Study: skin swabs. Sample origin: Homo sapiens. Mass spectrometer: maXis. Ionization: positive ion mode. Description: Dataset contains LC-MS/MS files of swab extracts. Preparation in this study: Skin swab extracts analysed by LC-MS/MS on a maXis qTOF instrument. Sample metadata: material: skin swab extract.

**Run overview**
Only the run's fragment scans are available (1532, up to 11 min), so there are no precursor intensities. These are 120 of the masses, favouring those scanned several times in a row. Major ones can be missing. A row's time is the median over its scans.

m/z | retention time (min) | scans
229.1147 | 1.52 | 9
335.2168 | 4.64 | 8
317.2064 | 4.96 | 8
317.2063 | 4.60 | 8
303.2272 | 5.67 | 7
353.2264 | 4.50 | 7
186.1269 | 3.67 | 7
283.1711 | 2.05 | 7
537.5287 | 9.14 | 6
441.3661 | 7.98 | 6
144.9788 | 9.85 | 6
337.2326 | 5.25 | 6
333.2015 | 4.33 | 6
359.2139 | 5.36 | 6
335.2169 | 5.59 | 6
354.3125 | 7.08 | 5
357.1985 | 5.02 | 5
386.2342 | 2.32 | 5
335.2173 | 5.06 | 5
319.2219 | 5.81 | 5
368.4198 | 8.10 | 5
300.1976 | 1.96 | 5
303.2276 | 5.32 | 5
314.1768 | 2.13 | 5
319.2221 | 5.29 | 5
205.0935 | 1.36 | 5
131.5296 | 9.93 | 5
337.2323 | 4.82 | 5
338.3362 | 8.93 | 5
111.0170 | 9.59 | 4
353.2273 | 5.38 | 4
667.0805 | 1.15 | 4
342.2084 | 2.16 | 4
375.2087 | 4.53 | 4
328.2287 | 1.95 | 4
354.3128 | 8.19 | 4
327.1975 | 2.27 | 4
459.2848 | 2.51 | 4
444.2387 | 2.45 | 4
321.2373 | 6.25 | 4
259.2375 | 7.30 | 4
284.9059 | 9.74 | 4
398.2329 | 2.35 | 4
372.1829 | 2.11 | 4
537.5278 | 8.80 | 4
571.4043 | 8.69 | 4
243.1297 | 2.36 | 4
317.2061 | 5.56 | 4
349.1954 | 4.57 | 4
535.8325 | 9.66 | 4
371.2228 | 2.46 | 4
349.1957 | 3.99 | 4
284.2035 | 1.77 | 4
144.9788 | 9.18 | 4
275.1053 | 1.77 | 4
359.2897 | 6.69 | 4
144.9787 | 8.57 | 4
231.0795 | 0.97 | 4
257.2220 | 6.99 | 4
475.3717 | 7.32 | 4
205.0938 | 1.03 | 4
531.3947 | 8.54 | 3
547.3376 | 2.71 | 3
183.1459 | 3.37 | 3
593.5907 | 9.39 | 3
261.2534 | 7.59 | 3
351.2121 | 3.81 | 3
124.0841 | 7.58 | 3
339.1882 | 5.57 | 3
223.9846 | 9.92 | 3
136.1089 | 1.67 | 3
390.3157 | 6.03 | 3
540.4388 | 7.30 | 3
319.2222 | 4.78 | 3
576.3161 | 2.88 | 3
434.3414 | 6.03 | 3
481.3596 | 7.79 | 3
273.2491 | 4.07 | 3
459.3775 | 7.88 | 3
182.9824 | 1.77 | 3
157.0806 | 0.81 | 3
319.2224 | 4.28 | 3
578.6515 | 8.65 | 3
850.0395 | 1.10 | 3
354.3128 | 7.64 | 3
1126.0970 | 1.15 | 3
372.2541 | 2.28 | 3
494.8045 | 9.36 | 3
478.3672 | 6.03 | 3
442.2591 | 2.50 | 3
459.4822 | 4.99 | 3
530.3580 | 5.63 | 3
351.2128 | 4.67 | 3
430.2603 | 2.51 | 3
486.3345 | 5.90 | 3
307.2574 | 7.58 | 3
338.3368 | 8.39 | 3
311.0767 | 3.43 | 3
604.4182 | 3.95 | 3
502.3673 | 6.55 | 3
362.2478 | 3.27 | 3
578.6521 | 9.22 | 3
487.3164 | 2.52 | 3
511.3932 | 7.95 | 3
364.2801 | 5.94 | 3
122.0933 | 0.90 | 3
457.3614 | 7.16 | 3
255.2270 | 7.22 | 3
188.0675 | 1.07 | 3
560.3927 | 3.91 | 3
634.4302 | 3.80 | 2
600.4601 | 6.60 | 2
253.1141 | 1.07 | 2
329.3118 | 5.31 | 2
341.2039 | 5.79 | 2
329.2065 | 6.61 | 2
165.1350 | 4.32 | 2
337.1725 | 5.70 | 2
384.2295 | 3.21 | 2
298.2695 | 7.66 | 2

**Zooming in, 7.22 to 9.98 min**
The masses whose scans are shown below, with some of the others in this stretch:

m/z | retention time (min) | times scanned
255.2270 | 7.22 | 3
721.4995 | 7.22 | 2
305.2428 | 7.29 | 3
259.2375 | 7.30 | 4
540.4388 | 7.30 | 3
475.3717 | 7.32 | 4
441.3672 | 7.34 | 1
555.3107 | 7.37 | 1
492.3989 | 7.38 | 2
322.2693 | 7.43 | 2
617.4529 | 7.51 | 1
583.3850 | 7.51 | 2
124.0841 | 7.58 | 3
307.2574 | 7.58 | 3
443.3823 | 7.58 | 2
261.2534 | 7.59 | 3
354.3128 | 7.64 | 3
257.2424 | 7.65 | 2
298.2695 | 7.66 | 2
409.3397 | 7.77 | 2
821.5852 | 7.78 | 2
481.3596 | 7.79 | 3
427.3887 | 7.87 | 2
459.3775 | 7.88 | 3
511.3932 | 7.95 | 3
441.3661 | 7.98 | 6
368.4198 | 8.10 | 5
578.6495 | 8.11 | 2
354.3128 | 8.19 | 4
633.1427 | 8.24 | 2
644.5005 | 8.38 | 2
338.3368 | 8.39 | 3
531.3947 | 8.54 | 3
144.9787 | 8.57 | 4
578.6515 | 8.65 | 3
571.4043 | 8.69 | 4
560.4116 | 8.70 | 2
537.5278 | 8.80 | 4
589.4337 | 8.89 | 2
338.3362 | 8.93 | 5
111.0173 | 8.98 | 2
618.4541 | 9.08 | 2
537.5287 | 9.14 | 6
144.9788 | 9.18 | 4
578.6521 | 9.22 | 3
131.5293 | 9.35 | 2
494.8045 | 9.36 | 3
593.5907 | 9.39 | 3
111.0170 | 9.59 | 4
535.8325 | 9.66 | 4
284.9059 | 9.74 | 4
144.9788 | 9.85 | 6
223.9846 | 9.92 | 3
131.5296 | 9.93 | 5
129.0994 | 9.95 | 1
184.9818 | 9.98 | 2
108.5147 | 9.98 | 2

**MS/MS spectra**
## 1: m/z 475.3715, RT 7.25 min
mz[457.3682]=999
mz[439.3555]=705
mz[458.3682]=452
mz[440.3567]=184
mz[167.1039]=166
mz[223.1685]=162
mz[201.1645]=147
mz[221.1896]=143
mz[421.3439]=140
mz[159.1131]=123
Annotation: Ranked ion formulas (unconfirmed): C25H51N2O6+ 0.15.

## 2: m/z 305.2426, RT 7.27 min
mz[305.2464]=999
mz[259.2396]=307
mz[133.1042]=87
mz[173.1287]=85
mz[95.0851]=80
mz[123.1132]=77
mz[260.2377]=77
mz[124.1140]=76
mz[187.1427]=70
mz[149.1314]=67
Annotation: Losses from the precursor: CH2O2 to 259.2396. Ranked ion formulas (unconfirmed): C15H33N2O4+ 0.52. If right, neutral C15H32N2O4, [M+H]+. Under C15H33N2O4+: fragment formulas: 259.2396 C14H31N2O2+, 187.1427 C9H19N2O2+, 173.1287 C8H17N2O2+, 95.0851 C7H11+.

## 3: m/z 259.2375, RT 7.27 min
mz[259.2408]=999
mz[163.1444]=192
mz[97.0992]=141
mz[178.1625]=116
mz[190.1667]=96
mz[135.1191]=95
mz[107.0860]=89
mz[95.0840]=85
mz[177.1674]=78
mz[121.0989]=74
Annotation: By mass alone: 97.0992 C7H13+.

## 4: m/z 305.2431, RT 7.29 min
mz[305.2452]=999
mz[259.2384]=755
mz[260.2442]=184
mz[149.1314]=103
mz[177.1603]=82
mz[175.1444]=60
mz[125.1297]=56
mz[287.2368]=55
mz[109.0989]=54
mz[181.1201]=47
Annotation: Losses from the precursor: CH2O2 to 259.2384. Ranked ion formulas (unconfirmed): C15H33N2O4+ 0.30.

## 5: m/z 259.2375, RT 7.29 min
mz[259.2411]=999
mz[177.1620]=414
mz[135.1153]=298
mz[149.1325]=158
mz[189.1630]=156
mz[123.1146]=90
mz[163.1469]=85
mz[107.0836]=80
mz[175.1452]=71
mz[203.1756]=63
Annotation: Losses from the precursor: C4H8 to 203.1756.

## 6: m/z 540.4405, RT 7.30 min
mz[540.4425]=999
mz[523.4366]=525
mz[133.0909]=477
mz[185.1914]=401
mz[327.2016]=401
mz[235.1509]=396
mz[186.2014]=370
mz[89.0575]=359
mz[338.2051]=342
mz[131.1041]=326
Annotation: Best ion formula, uncertain: C28H62NO8+. This scan alone may not settle the call.

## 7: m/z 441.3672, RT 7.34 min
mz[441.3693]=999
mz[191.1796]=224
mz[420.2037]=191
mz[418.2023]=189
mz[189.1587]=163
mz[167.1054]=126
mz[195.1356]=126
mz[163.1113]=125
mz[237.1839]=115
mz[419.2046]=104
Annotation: Best ion formula, uncertain: C30H49O2+. This scan alone may not settle the call.

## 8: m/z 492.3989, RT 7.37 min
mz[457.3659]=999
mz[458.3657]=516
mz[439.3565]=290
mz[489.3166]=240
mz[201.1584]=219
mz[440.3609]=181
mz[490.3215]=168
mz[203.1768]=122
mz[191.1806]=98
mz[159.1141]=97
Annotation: Best ion formula, uncertain: C30H54NO4+. This scan alone may not settle the call.

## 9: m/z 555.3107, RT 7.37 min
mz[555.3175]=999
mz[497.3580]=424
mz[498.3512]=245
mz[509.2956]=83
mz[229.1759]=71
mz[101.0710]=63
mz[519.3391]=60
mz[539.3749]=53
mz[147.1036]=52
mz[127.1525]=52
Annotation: By mass alone: 101.0710 C4H9N2O+.

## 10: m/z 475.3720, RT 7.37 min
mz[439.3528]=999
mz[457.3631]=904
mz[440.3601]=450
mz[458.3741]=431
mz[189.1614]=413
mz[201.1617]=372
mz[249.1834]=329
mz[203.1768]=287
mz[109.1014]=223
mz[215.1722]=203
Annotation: Losses from the precursor: H2O to 457.3631, 2 H2O to 439.3528. Best ion formula, uncertain: C30H51O4+. This scan alone may not settle the call.

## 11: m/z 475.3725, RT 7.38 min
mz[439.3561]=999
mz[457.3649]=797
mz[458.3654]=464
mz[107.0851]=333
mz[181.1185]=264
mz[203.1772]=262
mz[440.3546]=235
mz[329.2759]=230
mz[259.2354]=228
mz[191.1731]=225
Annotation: Losses from the precursor: H2O to 457.3649. Best ion formula, uncertain: C30H51O4+. This scan alone may not settle the call. Much of the strong signal is not assigned to this ion.

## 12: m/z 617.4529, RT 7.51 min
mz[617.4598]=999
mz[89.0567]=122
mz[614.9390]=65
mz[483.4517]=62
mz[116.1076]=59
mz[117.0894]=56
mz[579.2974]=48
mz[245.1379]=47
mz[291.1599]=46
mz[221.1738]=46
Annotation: No annotation.

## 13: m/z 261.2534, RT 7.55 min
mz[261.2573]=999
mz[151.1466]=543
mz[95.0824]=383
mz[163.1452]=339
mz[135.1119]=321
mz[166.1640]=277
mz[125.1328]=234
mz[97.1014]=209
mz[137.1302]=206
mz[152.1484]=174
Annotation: By mass alone: 125.1328 C9H17+, 97.1014 C7H13+.

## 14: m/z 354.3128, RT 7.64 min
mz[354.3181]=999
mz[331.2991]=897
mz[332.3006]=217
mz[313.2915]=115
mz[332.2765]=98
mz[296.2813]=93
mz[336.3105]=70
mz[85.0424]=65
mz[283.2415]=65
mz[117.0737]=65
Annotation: No confident match or formula.

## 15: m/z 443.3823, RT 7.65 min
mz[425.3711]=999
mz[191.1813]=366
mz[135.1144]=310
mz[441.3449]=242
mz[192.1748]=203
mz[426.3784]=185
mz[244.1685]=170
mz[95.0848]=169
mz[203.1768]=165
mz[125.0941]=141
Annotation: Losses from the precursor: H2O to 425.3711. The ion is C30H51O2+. This scan alone may not settle the call.

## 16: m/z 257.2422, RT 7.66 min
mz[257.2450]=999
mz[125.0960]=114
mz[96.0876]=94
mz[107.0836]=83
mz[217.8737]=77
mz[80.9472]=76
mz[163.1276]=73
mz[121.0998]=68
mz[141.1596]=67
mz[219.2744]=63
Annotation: Unknown.

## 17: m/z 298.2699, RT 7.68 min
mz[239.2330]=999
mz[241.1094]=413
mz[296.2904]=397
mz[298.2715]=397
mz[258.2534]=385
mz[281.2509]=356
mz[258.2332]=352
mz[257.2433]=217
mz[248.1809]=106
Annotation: Best ion formula, uncertain: C18H36NO2+. This scan alone may not settle the call. Much of the strong signal is not assigned to this ion.

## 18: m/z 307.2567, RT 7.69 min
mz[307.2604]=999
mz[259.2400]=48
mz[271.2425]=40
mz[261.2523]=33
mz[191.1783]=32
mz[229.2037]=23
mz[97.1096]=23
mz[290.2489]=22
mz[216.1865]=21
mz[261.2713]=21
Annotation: Losses from the precursor: CH2O2 to 261.2523. Best ion formula, uncertain: C20H33O2+. The selected precursor is its M+2 isotope peak.

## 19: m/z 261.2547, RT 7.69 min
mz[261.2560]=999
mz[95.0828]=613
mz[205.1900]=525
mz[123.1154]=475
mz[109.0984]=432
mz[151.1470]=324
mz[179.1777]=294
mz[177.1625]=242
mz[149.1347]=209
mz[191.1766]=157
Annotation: Losses from the precursor: C4H8 to 205.1900. Best ion formula, uncertain: C19H33+. This scan alone may not settle the call. Much of the strong signal is not assigned to this ion.

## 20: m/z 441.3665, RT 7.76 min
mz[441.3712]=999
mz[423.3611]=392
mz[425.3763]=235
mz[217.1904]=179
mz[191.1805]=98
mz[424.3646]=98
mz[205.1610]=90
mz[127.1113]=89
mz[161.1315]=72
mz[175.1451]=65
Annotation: The ion is C30H49O2+. This scan alone may not settle the call.

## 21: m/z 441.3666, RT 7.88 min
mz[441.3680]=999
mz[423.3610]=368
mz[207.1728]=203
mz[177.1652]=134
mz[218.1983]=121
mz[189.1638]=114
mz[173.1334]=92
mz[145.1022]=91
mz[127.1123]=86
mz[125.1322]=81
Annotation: Best ion formula, uncertain: C30H49O2+. This scan alone may not settle the call.

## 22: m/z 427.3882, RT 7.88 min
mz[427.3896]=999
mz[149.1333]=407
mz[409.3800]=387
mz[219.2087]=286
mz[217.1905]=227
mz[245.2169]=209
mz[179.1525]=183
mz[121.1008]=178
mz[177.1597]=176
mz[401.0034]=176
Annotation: Losses from the precursor: H2O to 409.3800. The ion is C30H51O+. This scan alone may not settle the call.

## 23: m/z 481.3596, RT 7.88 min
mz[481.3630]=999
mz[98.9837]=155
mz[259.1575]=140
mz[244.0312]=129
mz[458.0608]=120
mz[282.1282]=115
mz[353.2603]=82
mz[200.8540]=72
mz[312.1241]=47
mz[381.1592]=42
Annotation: Best ion formula, uncertain: C30H50NaO3+. This ion alone may not settle the call.

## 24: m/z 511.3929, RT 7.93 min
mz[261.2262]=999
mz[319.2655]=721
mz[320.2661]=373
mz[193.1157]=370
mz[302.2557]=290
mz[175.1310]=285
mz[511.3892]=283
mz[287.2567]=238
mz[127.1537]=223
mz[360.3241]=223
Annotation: Unknown.

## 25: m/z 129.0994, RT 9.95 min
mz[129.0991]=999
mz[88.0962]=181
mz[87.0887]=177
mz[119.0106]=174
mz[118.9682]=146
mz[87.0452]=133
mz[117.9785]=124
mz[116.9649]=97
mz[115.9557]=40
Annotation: Losses from the precursor: C2H2O to 87.0887.

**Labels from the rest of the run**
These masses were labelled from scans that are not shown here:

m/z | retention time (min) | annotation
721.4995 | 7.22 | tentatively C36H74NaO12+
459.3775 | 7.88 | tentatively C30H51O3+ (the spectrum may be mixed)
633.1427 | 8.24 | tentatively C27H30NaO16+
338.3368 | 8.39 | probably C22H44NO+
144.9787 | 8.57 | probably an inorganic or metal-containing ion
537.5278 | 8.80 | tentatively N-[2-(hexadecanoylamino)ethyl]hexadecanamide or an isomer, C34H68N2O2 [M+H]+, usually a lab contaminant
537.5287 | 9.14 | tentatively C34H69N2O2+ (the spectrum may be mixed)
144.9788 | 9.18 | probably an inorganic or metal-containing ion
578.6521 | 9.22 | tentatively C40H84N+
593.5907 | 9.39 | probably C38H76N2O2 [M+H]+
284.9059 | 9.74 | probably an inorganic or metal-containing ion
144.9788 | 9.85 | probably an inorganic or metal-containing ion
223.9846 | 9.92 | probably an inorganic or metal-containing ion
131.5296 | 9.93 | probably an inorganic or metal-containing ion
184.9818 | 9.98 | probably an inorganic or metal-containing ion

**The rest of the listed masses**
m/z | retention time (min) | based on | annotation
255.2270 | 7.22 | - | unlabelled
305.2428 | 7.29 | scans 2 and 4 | unlabelled
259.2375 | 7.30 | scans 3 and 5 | unlabelled
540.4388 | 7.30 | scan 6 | tentatively C28H62NO8+, in a PEG-type series, so probably a contaminant
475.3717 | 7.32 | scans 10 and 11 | tentatively C30H51O4+
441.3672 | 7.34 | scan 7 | tentatively C30H49O2+
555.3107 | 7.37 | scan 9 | unlabelled
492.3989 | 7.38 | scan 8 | tentatively C30H54NO4+
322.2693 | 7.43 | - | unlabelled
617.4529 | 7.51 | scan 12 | unlabelled
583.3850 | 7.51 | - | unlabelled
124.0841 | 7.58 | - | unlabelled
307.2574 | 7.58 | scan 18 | perhaps an isotope peak of C20H33O2+
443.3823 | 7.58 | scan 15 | probably C30H51O2+
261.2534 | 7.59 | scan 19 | tentatively C19H33+ (the spectrum may be mixed)
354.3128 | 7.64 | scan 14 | unlabelled
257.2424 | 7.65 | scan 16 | unlabelled
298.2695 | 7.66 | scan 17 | tentatively C18H36NO2+ (the spectrum may be mixed)
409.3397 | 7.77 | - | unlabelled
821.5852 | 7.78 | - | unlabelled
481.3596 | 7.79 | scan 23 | tentatively C30H50NaO3+
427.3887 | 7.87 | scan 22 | probably C30H51O+
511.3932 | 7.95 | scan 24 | unlabelled
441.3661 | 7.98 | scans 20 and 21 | probably C30H49O2+
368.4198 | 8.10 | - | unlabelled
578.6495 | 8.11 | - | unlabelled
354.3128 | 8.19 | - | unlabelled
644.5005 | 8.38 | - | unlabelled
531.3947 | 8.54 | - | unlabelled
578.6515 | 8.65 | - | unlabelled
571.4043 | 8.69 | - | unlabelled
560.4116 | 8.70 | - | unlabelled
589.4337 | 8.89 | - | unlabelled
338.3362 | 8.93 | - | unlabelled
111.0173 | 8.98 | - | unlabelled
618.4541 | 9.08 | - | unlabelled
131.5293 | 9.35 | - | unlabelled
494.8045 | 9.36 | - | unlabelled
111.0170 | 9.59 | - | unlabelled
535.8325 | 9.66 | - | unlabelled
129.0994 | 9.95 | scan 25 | unlabelled
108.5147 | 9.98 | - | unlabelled